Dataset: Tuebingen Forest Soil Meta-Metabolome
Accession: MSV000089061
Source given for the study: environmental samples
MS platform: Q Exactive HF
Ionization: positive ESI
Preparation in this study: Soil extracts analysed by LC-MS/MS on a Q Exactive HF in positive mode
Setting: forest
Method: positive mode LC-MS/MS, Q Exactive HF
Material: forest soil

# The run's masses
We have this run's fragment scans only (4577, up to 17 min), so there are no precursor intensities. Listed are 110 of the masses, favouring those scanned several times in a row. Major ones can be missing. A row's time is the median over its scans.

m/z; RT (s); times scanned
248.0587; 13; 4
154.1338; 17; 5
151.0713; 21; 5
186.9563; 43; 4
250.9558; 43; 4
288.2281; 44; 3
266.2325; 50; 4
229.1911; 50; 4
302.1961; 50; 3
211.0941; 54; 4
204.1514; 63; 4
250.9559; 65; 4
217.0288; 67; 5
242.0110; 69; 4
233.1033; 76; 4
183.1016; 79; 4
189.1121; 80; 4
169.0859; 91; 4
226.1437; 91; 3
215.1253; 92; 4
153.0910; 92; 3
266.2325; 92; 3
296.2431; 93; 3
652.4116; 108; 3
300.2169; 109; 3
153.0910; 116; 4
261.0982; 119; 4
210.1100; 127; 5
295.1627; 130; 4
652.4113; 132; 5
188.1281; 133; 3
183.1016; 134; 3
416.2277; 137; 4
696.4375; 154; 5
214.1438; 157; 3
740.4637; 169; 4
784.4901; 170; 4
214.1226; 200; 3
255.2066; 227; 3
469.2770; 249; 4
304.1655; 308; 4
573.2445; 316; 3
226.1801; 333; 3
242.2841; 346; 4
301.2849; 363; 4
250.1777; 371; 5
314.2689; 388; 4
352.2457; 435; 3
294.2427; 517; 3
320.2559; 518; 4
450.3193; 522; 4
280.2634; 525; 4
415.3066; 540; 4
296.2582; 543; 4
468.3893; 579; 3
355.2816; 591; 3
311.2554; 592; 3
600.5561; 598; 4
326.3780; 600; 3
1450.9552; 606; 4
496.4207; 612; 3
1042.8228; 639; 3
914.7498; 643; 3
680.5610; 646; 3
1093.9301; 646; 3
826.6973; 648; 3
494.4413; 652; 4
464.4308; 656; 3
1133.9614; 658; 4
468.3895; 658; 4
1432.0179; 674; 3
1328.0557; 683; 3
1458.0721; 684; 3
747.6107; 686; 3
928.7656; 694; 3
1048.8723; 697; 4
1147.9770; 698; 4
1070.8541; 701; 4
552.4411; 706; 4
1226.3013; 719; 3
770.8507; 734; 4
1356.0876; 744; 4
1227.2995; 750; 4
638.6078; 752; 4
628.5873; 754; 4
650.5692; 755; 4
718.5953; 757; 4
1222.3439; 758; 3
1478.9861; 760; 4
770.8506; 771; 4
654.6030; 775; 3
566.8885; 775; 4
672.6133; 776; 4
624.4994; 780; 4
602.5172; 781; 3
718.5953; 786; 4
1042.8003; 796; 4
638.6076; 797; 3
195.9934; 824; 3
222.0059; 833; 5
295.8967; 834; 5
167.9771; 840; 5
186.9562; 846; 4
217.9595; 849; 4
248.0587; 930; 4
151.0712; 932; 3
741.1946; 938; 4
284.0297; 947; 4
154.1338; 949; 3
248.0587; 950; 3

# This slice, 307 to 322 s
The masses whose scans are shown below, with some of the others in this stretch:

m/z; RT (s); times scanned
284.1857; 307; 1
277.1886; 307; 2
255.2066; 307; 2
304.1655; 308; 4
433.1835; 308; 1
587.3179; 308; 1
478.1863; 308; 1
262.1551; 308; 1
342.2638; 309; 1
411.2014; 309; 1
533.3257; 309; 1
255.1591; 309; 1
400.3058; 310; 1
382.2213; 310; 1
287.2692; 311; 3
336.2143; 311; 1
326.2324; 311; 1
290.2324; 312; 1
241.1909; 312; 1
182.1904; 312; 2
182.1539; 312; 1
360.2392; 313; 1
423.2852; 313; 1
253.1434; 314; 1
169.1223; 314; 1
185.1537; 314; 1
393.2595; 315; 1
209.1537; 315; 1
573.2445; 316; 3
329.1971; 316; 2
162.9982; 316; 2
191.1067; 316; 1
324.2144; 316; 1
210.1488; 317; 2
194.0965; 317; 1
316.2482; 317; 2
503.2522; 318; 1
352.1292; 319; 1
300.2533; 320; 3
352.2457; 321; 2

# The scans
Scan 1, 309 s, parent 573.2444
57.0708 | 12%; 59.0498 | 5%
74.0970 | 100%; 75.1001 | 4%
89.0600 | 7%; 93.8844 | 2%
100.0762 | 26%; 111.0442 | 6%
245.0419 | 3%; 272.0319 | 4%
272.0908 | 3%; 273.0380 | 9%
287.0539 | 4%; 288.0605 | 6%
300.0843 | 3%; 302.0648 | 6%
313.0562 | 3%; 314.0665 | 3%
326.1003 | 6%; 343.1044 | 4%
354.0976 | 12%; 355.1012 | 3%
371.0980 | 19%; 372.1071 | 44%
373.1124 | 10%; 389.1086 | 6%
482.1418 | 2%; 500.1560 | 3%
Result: Small ions: 111.0442 C6H7O2+, 100.0762 C5H10NO+, 89.0600 C4H9O2+, 74.0970 C4H12N+.

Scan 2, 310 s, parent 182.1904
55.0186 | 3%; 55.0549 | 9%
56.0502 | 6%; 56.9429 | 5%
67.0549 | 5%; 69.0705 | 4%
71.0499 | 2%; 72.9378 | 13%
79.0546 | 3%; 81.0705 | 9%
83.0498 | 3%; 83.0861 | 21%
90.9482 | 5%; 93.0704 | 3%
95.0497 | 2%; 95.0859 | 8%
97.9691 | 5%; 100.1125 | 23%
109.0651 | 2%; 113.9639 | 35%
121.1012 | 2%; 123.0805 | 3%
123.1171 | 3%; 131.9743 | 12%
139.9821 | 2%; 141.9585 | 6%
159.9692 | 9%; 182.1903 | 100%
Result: Composition C12H24N+; not identified further.

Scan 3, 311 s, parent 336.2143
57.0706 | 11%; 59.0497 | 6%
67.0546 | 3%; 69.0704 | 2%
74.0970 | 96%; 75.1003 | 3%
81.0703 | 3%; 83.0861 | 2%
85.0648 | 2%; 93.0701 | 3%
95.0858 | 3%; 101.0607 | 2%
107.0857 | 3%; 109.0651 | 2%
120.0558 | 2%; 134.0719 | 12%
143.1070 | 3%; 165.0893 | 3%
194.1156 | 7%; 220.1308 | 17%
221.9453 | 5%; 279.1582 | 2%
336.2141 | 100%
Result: Ion formula probably C17H31NNaO4+. This ion alone may not settle the call.

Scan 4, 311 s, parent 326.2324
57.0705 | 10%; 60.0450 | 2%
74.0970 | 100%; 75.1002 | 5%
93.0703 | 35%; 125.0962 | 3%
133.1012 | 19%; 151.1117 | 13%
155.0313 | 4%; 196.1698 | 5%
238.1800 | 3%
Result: Composition C18H32NO4+; not identified further.

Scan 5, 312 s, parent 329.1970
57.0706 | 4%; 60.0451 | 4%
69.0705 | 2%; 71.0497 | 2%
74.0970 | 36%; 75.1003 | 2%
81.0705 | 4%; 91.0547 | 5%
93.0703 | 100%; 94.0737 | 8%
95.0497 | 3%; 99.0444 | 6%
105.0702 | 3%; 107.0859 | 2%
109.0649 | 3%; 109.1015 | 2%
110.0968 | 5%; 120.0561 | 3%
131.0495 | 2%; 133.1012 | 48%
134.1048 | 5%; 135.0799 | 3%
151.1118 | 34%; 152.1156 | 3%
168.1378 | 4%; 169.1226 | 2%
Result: Formula candidates: C18H25N4O2+, score 0.67. Top candidate: [M+H]+ of C18H24N4O2. Small ions: 151.1118 C10H15O+, 133.1012 C10H13+, 99.0444 C5H7O2+, 93.0703 C7H9+, 74.0970 C4H12N+.

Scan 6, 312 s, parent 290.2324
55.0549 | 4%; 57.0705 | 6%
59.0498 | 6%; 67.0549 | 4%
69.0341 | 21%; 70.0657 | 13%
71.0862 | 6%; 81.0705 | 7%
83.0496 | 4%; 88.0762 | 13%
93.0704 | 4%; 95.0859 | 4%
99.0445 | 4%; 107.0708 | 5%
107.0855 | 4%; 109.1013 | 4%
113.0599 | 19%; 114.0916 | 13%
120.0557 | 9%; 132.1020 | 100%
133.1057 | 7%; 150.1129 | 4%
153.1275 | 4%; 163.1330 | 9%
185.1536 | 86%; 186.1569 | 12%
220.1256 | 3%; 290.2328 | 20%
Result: Likely formula C15H31NO4 ([M+H]+, ion C15H32NO4+). Likely class: Fatty Acyls.
Candidates for C15H31NO4 [M+H]+, with the chance of each:
  18% CCCCCCCCC(=O)OCCN(CCO)CCO (in silico)
  82% other

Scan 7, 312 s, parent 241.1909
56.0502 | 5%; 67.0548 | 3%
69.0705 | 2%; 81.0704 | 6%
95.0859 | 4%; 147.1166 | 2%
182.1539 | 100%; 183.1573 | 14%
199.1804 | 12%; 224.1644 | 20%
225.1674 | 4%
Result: Ion formula probably C13H25N2O2+.

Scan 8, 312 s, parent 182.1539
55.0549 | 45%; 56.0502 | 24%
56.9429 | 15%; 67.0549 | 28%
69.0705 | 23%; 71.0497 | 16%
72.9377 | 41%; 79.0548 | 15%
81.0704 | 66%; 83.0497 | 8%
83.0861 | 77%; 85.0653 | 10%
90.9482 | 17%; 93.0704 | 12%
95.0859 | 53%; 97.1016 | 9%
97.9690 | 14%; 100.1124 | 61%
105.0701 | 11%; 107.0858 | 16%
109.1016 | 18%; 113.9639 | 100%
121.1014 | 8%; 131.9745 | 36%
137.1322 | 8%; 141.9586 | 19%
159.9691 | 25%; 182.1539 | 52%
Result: Ion formula probably C11H20NO+.

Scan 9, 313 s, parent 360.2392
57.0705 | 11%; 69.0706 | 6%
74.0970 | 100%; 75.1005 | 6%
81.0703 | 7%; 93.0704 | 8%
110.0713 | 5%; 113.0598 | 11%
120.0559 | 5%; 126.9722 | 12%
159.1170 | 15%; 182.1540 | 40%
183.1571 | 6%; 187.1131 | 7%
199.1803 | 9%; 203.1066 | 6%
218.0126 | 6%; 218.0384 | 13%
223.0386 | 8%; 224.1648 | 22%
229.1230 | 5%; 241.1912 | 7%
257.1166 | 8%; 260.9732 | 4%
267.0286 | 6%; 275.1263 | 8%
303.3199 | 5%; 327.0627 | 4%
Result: Small ions: 159.1170 C12H15+, 113.0598 C6H9O2+, 93.0704 C7H9+, 74.0970 C4H12N+, 57.0705 C4H9+.

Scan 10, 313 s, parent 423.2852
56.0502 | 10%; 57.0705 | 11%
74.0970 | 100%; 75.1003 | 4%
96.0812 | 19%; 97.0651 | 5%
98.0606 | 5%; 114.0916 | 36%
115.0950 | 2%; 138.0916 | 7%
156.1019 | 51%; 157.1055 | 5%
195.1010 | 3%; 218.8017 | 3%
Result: Ion formula probably C23H39N2O5+. This ion alone may not settle the call.

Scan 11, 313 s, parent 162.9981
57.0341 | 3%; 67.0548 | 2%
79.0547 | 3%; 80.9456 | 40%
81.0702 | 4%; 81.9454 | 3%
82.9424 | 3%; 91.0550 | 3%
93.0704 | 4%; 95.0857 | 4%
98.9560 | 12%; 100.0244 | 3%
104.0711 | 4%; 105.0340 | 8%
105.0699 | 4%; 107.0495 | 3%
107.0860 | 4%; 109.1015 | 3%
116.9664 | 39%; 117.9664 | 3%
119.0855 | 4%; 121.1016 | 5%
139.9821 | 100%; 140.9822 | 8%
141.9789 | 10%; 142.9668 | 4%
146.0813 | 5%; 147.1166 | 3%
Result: Likely inorganic or metal-containing ion.

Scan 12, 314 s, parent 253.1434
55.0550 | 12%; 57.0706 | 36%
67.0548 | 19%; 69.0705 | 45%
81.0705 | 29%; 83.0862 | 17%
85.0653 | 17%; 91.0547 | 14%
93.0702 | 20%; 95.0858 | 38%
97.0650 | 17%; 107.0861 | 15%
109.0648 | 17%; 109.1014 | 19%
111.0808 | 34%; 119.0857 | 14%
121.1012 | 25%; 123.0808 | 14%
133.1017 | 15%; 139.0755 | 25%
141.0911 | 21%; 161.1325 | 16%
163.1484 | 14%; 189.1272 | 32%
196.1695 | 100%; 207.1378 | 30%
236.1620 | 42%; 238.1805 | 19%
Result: Fragment formulas: 95.0858 C7H11+, 69.0705 C5H9+. Likely formula C14H20O4 ([M+H]+, ion C14H21O4+).
Candidates for C14H20O4 [M+H]+, with the chance of each:
  42% bis(3-methylbut-2-enyl) (E)-but-2-enedioate, CC(C)=CCOC(=O)C=CC(=O)OCC=C(C)C
  7% bis[(E)-pent-2-enyl] (Z)-but-2-enedioate, CCC=CCOC(=O)C=CC(=O)OCC=CCC
  51% other

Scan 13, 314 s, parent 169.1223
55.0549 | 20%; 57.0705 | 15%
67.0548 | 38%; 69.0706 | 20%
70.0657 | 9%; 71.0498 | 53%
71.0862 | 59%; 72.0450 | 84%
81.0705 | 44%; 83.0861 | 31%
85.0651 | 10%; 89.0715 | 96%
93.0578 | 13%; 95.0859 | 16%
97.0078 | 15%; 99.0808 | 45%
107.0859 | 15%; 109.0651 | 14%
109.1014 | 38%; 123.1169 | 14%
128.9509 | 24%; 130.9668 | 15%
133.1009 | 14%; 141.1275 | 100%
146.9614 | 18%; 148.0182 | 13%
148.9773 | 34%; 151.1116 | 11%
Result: Composition C10H17O2+; not identified further.

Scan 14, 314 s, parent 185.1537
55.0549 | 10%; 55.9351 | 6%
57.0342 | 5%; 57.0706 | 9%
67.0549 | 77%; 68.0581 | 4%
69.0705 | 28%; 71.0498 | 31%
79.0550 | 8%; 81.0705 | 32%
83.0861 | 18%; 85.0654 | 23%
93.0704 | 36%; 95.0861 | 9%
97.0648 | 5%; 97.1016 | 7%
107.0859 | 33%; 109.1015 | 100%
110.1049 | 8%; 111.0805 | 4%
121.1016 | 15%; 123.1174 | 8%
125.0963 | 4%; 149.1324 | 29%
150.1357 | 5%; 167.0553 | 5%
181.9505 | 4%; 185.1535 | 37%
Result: Likely formula C11H20O2 ([M+H]+, ion C11H21O2+).

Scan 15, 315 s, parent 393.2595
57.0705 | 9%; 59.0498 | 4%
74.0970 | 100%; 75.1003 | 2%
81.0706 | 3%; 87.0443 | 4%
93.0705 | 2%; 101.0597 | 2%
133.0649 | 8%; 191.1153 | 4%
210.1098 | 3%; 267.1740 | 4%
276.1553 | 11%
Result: Formula candidates: C18H37N2O7+, score 0.29. Small ions: 133.0649 C9H9O+, 74.0970 C4H12N+, 57.0705 C4H9+.

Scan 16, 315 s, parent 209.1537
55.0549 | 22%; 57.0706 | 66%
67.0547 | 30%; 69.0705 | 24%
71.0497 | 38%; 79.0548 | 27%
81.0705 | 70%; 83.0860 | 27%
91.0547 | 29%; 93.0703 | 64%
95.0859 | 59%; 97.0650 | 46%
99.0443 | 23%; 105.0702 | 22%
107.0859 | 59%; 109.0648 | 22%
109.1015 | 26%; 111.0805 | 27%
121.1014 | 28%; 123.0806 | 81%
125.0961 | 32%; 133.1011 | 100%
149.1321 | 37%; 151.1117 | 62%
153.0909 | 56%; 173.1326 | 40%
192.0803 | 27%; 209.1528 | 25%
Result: Losses from the precursor: 2 H2O to 173.1326, C4H8 to 153.0909, C2H4O2 to 149.1321. Small ions: 123.0806 C8H11O+, 107.0859 C8H11+, 95.0859 C7H11+, 93.0703 C7H9+, 81.0705 C6H9+.

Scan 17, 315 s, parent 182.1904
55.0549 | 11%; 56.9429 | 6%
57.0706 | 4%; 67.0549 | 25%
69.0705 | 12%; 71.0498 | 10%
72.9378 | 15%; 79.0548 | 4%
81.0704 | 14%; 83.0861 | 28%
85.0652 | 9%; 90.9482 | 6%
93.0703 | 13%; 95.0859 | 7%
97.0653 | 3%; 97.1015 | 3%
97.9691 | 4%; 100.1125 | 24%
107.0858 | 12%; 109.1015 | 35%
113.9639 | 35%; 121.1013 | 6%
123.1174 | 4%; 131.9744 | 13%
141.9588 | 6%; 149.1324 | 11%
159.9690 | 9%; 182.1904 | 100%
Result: Composition C12H24N+; not identified further.

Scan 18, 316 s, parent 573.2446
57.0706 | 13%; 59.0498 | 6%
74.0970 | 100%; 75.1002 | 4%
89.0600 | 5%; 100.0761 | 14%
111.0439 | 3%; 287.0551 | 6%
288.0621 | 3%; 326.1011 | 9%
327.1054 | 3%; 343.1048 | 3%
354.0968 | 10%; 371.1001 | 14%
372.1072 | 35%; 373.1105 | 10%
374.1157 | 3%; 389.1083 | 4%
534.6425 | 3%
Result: Small ions: 100.0761 C5H10NO+, 74.0970 C4H12N+, 59.0498 C3H7O+.

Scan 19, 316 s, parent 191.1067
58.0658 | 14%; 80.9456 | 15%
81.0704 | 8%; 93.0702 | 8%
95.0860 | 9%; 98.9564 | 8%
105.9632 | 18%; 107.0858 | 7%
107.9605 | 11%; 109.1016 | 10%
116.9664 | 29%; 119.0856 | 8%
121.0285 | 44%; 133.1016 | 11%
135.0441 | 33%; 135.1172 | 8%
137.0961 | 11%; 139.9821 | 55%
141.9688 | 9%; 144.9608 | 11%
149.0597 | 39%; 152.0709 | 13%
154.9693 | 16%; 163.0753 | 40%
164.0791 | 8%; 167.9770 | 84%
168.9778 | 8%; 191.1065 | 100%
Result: Ion formula probably C12H15O2+. May be an in-source fragment.

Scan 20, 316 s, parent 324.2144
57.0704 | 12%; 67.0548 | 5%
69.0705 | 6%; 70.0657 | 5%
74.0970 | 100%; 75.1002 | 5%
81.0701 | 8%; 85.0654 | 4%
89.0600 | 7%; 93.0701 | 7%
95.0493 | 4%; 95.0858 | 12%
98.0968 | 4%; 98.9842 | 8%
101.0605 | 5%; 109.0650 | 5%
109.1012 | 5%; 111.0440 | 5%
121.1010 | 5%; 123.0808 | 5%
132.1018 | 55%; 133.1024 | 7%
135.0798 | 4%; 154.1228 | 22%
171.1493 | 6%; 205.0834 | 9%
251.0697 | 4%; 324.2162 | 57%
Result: Likely formula C16H31NO4 ([M+Na]+, ion C16H31NNaO4+). This ion alone may not settle the call.

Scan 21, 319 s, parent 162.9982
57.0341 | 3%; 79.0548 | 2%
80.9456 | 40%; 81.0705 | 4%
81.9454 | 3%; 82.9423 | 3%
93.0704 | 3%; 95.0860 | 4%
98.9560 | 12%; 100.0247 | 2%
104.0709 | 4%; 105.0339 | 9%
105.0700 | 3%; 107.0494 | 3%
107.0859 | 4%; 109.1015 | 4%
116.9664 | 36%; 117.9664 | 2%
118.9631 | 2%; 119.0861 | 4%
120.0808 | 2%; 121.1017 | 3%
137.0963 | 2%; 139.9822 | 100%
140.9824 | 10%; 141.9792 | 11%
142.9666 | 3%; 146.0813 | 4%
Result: Likely inorganic or metal-containing ion.

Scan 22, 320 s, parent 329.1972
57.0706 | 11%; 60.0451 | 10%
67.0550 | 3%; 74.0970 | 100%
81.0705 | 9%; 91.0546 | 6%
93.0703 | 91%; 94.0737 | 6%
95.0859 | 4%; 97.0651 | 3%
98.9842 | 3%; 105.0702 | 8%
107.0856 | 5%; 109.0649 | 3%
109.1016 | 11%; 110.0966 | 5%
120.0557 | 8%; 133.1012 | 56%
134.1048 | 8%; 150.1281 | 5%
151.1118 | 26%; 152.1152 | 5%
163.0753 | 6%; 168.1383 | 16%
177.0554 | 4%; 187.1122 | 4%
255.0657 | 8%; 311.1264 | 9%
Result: Formula candidates: C18H25N4O2+, score 0.45. Small ions: 151.1118 C10H15O+, 133.1012 C10H13+, 109.1016 C8H13+, 93.0703 C7H9+, 74.0970 C4H12N+.

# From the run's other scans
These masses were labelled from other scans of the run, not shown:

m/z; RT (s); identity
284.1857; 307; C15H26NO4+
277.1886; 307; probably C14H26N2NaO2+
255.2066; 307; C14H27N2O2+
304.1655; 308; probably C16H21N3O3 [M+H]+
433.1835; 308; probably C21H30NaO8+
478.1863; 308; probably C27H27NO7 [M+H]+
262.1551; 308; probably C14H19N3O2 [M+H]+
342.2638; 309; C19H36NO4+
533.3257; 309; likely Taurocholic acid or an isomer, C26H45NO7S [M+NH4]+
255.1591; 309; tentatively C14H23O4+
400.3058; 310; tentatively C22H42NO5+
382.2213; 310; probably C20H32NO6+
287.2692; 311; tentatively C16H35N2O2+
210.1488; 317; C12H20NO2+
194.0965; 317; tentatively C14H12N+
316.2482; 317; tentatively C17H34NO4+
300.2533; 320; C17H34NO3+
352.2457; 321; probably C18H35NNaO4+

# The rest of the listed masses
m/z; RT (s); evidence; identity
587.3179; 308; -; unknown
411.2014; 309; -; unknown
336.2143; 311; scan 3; tentatively C17H31NNaO4+
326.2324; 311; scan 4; C18H32NO4+
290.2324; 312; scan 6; probably C15H31NO4 [M+H]+
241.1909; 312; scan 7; tentatively C13H25N2O2+
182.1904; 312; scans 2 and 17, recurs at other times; probably C12H24N+ (perhaps background, or a peak's tail)
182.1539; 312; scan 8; tentatively C11H20NO+
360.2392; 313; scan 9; unknown
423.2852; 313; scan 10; tentatively C23H39N2O5+
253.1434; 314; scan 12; probably C14H20O4 [M+H]+
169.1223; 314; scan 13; C10H17O2+
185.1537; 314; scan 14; probably C11H20O2 [M+H]+
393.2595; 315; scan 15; unknown
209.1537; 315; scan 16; unknown
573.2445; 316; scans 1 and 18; unknown
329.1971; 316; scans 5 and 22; unknown
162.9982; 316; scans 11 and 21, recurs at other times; probably an inorganic or metal-containing ion (perhaps background, or a peak's tail)
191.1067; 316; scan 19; tentatively C12H15O2+
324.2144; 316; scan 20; probably C16H31NO4 [M+Na]+
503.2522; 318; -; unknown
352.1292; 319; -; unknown